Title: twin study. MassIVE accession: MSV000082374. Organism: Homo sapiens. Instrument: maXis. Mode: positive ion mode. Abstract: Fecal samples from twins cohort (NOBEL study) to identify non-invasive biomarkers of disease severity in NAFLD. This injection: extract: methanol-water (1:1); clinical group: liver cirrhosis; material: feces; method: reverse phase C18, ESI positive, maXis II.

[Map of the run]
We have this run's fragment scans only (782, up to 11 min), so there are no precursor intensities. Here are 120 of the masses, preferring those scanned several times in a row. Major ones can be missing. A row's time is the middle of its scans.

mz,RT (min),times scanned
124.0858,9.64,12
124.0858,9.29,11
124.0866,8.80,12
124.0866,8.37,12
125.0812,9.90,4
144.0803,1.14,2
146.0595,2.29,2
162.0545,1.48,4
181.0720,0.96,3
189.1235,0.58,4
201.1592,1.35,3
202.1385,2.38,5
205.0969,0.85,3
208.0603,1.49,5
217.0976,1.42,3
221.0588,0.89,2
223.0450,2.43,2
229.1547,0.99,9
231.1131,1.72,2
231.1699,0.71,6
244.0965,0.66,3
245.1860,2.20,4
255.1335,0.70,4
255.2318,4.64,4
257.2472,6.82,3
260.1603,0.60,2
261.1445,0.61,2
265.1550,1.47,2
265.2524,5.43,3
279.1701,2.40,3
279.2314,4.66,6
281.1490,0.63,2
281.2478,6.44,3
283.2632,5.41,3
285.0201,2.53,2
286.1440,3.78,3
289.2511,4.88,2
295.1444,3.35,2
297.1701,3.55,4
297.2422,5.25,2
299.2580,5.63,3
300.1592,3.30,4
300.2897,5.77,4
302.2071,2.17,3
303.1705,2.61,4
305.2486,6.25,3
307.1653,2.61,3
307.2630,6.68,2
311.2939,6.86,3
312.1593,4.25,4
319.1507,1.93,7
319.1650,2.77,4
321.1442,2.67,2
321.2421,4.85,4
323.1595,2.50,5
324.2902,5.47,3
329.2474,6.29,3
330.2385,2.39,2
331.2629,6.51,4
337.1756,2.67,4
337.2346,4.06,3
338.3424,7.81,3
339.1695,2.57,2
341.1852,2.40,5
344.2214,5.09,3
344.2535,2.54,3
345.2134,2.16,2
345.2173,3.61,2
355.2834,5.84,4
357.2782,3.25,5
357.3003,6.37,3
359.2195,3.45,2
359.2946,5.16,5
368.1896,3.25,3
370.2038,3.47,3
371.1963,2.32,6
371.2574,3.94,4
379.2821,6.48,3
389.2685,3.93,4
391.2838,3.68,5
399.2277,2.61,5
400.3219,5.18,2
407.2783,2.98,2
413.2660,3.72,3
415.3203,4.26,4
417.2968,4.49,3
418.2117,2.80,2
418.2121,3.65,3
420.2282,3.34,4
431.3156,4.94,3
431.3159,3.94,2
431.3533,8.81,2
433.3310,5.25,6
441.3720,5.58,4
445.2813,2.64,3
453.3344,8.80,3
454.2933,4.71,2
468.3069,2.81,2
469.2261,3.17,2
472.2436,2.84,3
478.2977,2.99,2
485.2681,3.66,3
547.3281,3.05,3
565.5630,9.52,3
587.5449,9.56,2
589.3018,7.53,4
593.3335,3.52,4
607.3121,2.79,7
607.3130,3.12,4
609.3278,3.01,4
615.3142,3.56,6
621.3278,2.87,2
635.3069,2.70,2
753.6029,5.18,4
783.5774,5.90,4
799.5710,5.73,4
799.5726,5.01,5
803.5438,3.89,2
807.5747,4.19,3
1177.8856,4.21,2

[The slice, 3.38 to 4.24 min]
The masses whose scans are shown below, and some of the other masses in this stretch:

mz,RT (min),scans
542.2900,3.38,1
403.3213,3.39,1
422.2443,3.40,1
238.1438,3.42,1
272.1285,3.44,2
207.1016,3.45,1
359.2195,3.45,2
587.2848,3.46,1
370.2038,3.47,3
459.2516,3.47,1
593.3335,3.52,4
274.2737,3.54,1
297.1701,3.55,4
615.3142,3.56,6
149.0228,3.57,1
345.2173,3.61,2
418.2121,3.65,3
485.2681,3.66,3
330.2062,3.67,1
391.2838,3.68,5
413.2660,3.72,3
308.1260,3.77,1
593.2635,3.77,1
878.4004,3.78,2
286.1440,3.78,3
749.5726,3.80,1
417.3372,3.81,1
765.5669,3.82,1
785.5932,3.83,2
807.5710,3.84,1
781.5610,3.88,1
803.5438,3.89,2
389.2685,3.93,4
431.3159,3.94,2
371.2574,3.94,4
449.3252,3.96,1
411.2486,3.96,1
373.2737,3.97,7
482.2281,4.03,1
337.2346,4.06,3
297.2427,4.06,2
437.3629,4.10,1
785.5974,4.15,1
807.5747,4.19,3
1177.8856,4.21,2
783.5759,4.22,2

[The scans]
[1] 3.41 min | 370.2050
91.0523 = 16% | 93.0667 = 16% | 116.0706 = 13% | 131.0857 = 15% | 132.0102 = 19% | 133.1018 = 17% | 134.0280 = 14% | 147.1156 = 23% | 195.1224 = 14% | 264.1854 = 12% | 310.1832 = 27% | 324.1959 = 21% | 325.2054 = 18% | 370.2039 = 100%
Losses from the precursor: C2H4O2 to 310.1832. Tentative composition C19H32NO4S+. A better scan would help confirm this.

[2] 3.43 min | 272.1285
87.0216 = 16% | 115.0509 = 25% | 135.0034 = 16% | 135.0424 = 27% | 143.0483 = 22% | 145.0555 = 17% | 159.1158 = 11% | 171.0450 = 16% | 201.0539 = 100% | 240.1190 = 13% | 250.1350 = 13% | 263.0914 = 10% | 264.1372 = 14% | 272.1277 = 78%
The ion is C16H18NO3+.

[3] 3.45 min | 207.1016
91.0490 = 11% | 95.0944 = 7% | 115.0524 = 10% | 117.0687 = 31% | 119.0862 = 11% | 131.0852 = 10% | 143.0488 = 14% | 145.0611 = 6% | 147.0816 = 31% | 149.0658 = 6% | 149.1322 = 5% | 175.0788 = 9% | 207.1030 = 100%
Low-mass fragments fit 131.0852 C10H11+, 117.0687 C9H9+. No confident formula. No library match.

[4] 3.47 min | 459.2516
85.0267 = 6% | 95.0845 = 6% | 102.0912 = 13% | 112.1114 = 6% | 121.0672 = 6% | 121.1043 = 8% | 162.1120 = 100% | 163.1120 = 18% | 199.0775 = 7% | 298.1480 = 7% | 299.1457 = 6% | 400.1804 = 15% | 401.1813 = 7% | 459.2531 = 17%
Low-mass fragments fit 163.1120 C11H15O+, 112.1114 C7H14N+, 95.0845 C7H11+. Ranked ion formulas (unconfirmed): C22H39N2O6S+ 0.09. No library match.

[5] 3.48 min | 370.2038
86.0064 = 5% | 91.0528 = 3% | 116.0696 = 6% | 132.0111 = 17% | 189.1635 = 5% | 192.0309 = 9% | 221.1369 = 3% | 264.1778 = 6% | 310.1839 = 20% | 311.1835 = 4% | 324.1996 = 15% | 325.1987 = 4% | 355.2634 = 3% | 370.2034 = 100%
Tentative composition C19H32NO4S+.

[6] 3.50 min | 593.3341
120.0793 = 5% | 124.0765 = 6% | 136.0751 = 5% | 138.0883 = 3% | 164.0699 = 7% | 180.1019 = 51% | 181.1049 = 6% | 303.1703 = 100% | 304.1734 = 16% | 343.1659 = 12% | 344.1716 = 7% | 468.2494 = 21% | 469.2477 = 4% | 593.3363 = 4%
Ion C33H45N4O6+, likely [M+H]+ of C33H44N4O6; structure open.
Possible structures for C33H44N4O6 [M+H]+ (probability): Urobilinogen, CCC1=C(C)C(Cc2[nH]c(Cc3[nH]c(CC4NC(=O)C(C)=C4CC)c(C)c3CCC(=O)O)c(CCC(=O)O)c2C)NC1=O 0.47; CCC1=C(C)C(Cc2[nH]c(Cc3[nH]c(CC4NC(=O)C(CC)=C4C)c(C)c3CCC(=O)O)c(CCC(=O)O)c2C)NC1=O 0.14; other 0.39

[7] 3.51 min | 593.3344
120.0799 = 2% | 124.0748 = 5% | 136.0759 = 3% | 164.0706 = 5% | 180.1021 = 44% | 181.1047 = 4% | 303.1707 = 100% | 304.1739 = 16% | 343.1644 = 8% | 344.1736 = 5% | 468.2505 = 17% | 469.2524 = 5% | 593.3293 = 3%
Tentatively Urobilinogen, CCC1=C(C)C(Cc2[nH]c(Cc3[nH]c(CC4NC(=O)C(C)=C4CC)c(C)c3CCC(=O)O)c(CCC(=O)O)c2C)NC1=O (C33H44N4O6, [M+H]+).
Possible structures for C33H44N4O6 [M+H]+ (probability): Urobilinogen, CCC1=C(C)C(Cc2[nH]c(Cc3[nH]c(CC4NC(=O)C(C)=C4CC)c(C)c3CCC(=O)O)c(CCC(=O)O)c2C)NC1=O 0.69; CCC1=C(C)C(Cc2[nH]c(Cc3[nH]c(CC4NC(=O)C(CC)=C4C)c(C)c3CCC(=O)O)c(CCC(=O)O)c2C)NC1=O 0.06; other 0.25

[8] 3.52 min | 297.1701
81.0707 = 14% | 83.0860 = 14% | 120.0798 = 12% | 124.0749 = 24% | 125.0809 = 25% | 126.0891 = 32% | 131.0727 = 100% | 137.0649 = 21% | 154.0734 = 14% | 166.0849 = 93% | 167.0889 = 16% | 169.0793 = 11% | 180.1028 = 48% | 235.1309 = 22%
Low-mass fragments fit 120.0798 C8H10N+, 83.0860 C6H11+. No confident formula. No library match.

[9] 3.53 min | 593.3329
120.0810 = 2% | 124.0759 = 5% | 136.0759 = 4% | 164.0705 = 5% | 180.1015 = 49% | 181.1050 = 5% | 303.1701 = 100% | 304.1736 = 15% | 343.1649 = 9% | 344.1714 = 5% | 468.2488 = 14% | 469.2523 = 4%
Tentatively Urobilinogen, CCC1=C(C)C(Cc2[nH]c(Cc3[nH]c(CC4NC(=O)C(C)=C4CC)c(C)c3CCC(=O)O)c(CCC(=O)O)c2C)NC1=O (C33H44N4O6, [M+H]+). Likely class: Tetrapyrroles and derivatives.
Possible structures for C33H44N4O6 [M+H]+ (probability): Urobilinogen, CCC1=C(C)C(Cc2[nH]c(Cc3[nH]c(CC4NC(=O)C(C)=C4CC)c(C)c3CCC(=O)O)c(CCC(=O)O)c2C)NC1=O 0.69; CCC1=C(C)C(Cc2[nH]c(Cc3[nH]c(CC4NC(=O)C(CC)=C4C)c(C)c3CCC(=O)O)c(CCC(=O)O)c2C)NC1=O 0.06; other 0.25

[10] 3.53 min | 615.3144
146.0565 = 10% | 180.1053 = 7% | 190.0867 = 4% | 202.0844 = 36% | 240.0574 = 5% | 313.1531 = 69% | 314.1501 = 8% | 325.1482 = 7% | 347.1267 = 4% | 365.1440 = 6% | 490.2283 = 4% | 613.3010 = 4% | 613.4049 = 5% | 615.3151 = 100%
Elutes with scan 7, and the two masses fit one molecule, C33H44N4O6, as [M+H]+ there and [M+Na]+ here. So this ion is probably C33H44N4NaO6+.
Possible structures for C33H44N4O6 [M+Na]+ (probability): Urobilinogen, CCC1=C(C)C(Cc2[nH]c(Cc3[nH]c(CC4NC(=O)C(C)=C4CC)c(C)c3CCC(=O)O)c(CCC(=O)O)c2C)NC1=O 0.46; CCC1=C(C)C(Cc2[nH]c(Cc3[nH]c(CC4NC(=O)C(CC)=C4C)c(C)c3CCC(=O)O)c(CCC(=O)O)c2C)NC1=O 0.06; other 0.48

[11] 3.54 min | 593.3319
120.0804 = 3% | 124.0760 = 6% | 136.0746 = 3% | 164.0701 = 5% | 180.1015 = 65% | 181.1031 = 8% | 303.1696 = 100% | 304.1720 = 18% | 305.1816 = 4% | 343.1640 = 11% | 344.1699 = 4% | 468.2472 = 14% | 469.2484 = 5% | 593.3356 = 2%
Ion C33H45N4O6+, likely [M+H]+ of C33H44N4O6; structure open. Likely class: Tetrapyrroles and derivatives.
Possible structures for C33H44N4O6 [M+H]+ (probability): Urobilinogen, CCC1=C(C)C(Cc2[nH]c(Cc3[nH]c(CC4NC(=O)C(C)=C4CC)c(C)c3CCC(=O)O)c(CCC(=O)O)c2C)NC1=O 0.47; CCC1=C(C)C(Cc2[nH]c(Cc3[nH]c(CC4NC(=O)C(CC)=C4C)c(C)c3CCC(=O)O)c(CCC(=O)O)c2C)NC1=O 0.14; other 0.39

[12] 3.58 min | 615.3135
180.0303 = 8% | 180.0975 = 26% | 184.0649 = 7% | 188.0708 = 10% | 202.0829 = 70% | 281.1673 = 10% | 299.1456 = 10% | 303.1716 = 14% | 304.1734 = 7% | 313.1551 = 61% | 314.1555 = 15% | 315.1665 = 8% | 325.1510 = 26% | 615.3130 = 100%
Elutes with scan 7, and the two masses fit one molecule, C33H44N4O6, as [M+H]+ there and [M+Na]+ here. That would make the ion C33H44N4NaO6+.
Possible structures for C33H44N4O6 [M+Na]+ (probability): Urobilinogen, CCC1=C(C)C(Cc2[nH]c(Cc3[nH]c(CC4NC(=O)C(C)=C4CC)c(C)c3CCC(=O)O)c(CCC(=O)O)c2C)NC1=O 0.46; CCC1=C(C)C(Cc2[nH]c(Cc3[nH]c(CC4NC(=O)C(CC)=C4C)c(C)c3CCC(=O)O)c(CCC(=O)O)c2C)NC1=O 0.03; other 0.51

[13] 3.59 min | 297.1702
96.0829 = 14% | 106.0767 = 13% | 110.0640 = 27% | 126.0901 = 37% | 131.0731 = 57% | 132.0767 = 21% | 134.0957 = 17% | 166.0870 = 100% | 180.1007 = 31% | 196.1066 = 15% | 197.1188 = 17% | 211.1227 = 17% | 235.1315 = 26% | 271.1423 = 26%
Tentative composition C16H25O5+. This spectrum alone may not be enough to confirm it. Much of the strong signal is not assigned to this ion.

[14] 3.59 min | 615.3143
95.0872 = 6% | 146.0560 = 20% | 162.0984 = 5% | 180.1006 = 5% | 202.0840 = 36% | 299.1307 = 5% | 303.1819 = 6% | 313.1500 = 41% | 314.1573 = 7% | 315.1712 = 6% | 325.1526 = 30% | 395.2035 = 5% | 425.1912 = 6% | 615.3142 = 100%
Comes out with scan 7, and the two masses fit one molecule, C33H44N4O6, as [M+H]+ there and [M+Na]+ here. That would make the ion C33H44N4NaO6+.
Possible structures for C33H44N4O6 [M+Na]+ (probability): Urobilinogen, CCC1=C(C)C(Cc2[nH]c(Cc3[nH]c(CC4NC(=O)C(C)=C4CC)c(C)c3CCC(=O)O)c(CCC(=O)O)c2C)NC1=O 0.46; CCC1=C(C)C(Cc2[nH]c(Cc3[nH]c(CC4NC(=O)C(CC)=C4C)c(C)c3CCC(=O)O)c(CCC(=O)O)c2C)NC1=O 0.06; CCC=C(C)C(=CC1NC(Cc2[nH]c(C=C3NC(=O)C(C)=C3CC)c(C)c2CCC(=O)O)=C(CCC(=O)O)C1C)NC=O 0.05; other 0.43

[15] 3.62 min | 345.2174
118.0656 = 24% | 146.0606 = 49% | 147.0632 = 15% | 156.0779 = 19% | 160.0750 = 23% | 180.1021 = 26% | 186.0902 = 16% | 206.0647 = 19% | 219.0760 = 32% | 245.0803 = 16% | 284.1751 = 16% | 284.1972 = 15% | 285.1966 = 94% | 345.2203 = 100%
Losses from the precursor: C2H4O2 to 285.1966. Low-mass fragments fit 118.0656 C8H8N+. No confident formula. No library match.

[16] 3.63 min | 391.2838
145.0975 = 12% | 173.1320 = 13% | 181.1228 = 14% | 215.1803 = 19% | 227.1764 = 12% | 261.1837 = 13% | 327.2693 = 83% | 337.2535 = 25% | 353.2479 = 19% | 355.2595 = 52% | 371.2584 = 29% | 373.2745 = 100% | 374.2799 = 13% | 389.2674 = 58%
Tentatively 12-Ketolithocholic acid, CC(CCC(=O)O)C1CCC2C3CCC4CC(O)CCC4(C)C3CC(=O)C12C or a related isomer (C24H38O4, [M+H]+).

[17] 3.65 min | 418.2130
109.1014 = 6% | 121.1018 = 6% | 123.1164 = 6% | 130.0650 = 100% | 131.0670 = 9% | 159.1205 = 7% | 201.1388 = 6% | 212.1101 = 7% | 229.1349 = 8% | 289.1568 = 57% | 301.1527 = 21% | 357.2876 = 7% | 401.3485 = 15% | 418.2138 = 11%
Tentative composition C25H28N3O3+.
Possible structures for C25H27N3O3 [M+H]+ (probability): OC1CCC(Cc2cc(-c3ccccc3)on2)OC1CNCc1c[nH]c2ccccc12 0.43; other 0.57

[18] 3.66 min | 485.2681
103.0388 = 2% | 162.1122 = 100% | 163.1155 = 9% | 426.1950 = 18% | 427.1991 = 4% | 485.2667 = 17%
Losses from the precursor: C3H9N to 426.1950. Low-mass fragments fit 162.1122 C7H16NO3+. Ranked ion formulas (unconfirmed): C24H41N2O6S+ 0.13. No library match.

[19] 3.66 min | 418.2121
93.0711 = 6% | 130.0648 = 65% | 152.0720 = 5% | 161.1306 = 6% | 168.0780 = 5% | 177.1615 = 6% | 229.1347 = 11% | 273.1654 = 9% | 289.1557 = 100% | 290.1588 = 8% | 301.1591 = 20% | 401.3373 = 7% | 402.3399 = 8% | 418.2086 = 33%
Ion C25H28N3O3+, likely [M+H]+ of C25H27N3O3; structure open.

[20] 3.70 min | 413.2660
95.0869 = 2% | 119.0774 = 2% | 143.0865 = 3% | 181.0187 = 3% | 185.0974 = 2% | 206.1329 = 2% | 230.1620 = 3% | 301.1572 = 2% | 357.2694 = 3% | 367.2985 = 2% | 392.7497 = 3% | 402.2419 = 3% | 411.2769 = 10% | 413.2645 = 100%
Appears at about the same time as scan 16, and together they fit one molecule, C24H38O4, as [M+H]+ there and [M+Na]+ here. The ion is then C24H38NaO4+.

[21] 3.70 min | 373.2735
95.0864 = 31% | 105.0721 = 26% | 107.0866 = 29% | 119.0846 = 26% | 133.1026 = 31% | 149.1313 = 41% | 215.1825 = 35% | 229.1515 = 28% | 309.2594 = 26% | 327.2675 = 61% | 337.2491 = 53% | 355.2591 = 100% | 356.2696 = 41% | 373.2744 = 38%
Losses from the precursor: CH2O2 to 327.2675. The ion is C24H37O3+. A better scan would help confirm this.

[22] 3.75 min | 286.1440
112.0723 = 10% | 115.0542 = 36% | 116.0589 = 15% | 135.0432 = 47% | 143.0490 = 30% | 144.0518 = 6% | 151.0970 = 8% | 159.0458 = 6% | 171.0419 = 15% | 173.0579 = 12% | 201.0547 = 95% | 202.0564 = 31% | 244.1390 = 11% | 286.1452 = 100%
Low-mass fragments fit 115.0542 C9H7+. Ranked ion formulas (unconfirmed): C17H20NO3+ 0.79. The first would be C17H19NO3 as [M+H]+. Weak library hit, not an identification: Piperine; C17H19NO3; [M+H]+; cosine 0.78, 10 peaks.

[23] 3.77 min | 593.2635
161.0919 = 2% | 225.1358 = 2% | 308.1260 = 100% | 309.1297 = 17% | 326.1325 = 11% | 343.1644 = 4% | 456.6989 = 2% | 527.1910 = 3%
The ion is C34H38N2NaO6+.

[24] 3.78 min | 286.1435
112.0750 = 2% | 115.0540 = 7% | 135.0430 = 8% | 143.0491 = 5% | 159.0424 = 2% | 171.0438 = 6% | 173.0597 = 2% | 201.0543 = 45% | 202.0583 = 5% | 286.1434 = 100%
Neutral formula C17H19NO3 ([M+H]+); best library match Piperine, SMILES C(C=Cc1ccc2c(c1)OCO2)=CC(=O)N1CCCCC1. Isomers are not excluded. Belongs to Alkaloids and derivatives.

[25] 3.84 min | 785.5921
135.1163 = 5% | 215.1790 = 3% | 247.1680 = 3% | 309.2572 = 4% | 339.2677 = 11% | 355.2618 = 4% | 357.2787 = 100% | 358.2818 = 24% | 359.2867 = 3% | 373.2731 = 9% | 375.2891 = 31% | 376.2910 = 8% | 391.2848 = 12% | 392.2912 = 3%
The ion is C48H81O8+. Likely class: Steroids and steroid derivatives.

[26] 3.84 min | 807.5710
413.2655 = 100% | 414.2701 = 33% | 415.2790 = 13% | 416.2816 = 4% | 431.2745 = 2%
The ion is C48H80NaO8+. Likely class: Steroids and steroid derivatives.
Possible structures for C24H40O4 [2M+Na]+ (probability): ChenoDeoxyCholic acid, CC(CCC(=O)O)C1CCC2C3C(O)CC4CC(O)CCC4(C)C3CCC12C 0.12; Hyodeoxycholic acid, CC(CCC(=O)O)C1CCC2C3CC(O)C4CC(O)CCC4(C)C3CCC12C 0.09; CC(CCC(=O)O)C1CCC2C3CCC4CC(O)CCC4(C)C3C(O)CC12C 0.07; Isodeoxycholic acid, CC(CCC(=O)O)C1CCC2C3C(O)CC4CCCCC4(C)C3CC(O)C12C 0.03; other 0.69

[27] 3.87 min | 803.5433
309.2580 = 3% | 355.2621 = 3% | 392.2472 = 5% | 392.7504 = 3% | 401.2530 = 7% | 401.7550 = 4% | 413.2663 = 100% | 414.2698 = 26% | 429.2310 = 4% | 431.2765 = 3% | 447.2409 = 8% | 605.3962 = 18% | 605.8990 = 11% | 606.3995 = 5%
The ion is C48H76NaO8+. Likely class: Steroids and steroid derivatives.

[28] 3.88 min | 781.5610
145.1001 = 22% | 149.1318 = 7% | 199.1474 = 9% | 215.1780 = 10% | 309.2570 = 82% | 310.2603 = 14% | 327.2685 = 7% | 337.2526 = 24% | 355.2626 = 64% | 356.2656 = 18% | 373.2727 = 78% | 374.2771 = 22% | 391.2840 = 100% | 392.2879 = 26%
The ion is C48H77O8+. Likely class: Steroids and steroid derivatives.

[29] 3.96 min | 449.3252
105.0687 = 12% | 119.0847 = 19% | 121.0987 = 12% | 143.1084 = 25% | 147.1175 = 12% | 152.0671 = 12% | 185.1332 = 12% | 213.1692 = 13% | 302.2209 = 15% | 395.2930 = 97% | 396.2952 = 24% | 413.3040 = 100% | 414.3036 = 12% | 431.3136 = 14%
The ion is C27H45O5+. Likely class: Steroids and steroid derivatives.
Possible structures for C27H44O5 [M+H]+ (probability): CC(C)CC1(O)CC(C)C2C1C(=O)C1C3C(O)C(O)C4CC(O)CCC4(C)C3CCC12C 0.06; 3alpha,7alpha-Dihydroxy-12-oxo-5alpha-cholestan-26-oic acid, CC(CCCC(C)C1CCC2C3C(O)CC4CC(O)CCC4(C)C3CC(=O)C12C)C(=O)O 0.04; other 0.90

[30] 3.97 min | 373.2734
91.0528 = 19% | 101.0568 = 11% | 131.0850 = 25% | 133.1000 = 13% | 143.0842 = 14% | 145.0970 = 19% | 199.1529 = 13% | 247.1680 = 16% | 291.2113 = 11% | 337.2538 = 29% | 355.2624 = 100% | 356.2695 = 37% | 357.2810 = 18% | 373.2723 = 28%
The ion is C24H37O3+. Likely class: Steroids and steroid derivatives.

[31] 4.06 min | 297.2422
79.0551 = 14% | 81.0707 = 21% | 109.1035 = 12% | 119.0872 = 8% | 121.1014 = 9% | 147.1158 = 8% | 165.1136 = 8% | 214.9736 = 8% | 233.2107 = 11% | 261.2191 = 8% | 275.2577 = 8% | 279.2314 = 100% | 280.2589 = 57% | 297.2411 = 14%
The ion is C18H33O3+.

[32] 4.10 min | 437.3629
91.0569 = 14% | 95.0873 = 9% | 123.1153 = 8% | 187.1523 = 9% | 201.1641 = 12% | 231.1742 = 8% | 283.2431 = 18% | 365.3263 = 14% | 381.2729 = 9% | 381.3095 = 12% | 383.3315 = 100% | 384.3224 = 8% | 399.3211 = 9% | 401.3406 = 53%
The ion is C27H49O4+. Likely class: Steroids and steroid derivatives.
Possible structures for C27H48O4 [M+H]+ (probability): 5beta-cholestane-3alpha,7alpha,12alpha,26-tetrol, CC(CO)CCCC(C)C1CCC2C3C(O)CC4CC(O)CCC4(C)C3CC(O)C12C 0.14; Cholestane-3,7,12,25-tetrol, CC(CCCC(C)(C)O)C1CCC2C3C(O)CC4CC(O)CCC4(C)C3CC(O)C12C 0.08; CC(C)CCC(O)C(C)(O)C1CCC2C3CC(O)C4CC(O)CCC4(C)C3CCC21C 0.08; other 0.70

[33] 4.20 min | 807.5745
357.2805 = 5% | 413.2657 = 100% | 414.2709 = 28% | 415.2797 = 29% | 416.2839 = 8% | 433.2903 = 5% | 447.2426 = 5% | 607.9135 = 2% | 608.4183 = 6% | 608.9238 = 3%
The ion is C48H80NaO8+.
Possible structures for C24H40O4 [2M+Na]+ (probability): ChenoDeoxyCholic acid, CC(CCC(=O)O)C1CCC2C3C(O)CC4CC(O)CCC4(C)C3CCC12C 0.12; Hyodeoxycholic acid, CC(CCC(=O)O)C1CCC2C3CC(O)C4CC(O)CCC4(C)C3CCC12C 0.09; CC(CCC(=O)O)C1CCC2C3CCC4CC(O)CCC4(C)C3C(O)CC12C 0.07; Isodeoxycholic acid, CC(CCC(=O)O)C1CCC2C3C(O)CC4CCCCC4(C)C3CC(O)C12C 0.03; other 0.69

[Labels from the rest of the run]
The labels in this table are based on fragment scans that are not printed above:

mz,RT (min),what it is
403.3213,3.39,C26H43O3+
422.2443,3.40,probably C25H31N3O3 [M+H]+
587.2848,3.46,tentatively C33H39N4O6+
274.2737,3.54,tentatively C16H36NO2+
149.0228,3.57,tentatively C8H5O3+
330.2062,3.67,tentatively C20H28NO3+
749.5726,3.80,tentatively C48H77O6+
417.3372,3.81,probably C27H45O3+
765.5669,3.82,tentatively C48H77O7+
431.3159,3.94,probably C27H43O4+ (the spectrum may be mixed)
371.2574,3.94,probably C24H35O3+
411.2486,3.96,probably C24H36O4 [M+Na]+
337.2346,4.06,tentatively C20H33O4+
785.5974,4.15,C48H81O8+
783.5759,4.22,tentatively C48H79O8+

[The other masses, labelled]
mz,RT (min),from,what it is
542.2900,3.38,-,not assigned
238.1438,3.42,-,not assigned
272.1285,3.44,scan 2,probably C16H18NO3+
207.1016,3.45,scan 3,not assigned
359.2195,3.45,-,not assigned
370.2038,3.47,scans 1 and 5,tentatively C19H32NO4S+
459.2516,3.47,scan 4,not assigned
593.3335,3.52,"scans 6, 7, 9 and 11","tentatively Urobilinogen, C33H44N4O6 [M+H]+"
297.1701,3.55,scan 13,tentatively C16H25O5+ (the spectrum may be mixed)
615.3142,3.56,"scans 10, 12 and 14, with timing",probably [M+Na]+ of the molecule that gives 593.3335 (tentatively Urobilinogen)
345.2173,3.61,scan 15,not assigned
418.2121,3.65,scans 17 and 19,probably C25H27N3O3 [M+H]+
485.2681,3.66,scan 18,not assigned
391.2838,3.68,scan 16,"tentatively 12-Ketolithocholic acid or an isomer, C24H38O4 [M+H]+"
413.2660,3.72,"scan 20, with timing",probably [M+Na]+ of the molecule that gives 391.2838 (tentatively 12-Ketolithocholic acid or an isomer)
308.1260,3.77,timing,probably [M+Na]+ of the molecule that gives 286.1440 (putatively Piperine)
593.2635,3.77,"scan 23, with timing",probably [2M+Na]+ of the molecule that gives 286.1440 (putatively Piperine)
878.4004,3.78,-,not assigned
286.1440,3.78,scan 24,"putatively Piperine, C17H19NO3 [M+H]+"
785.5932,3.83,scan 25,C48H81O8+
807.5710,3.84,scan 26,C48H80NaO8+
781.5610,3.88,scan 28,C48H77O8+
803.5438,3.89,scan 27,C48H76NaO8+
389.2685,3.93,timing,probably [M+H]+ of the molecule that gives 411.2486 (C24H36O4)
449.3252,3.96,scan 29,C27H45O5+
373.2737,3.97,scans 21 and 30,probably C24H37O3+
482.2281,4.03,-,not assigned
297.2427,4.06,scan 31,C18H33O3+
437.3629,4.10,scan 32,C27H49O4+
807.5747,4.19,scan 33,C48H80NaO8+
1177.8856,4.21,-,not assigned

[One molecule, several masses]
- At 3.52 min, 2 masses probably come from one molecule, tentatively Urobilinogen (C33H44N4O6): 593.3335 [M+H]+ and 615.3142 [M+Na]+.
- At 3.68 min, 2 masses probably come from one molecule, tentatively 12-Ketolithocholic acid or an isomer (C24H38O4): 391.2838 [M+H]+ and 413.2660 [M+Na]+.
- At 3.78 min, 3 masses probably come from one molecule, putatively Piperine (C17H19NO3): 286.1440 [M+H]+, 308.1260 [M+Na]+ and 593.2635 [2M+Na]+.
- At 3.96 min, 2 masses probably come from one molecule, C24H36O4: 411.2486 [M+Na]+ and 389.2685 [M+H]+.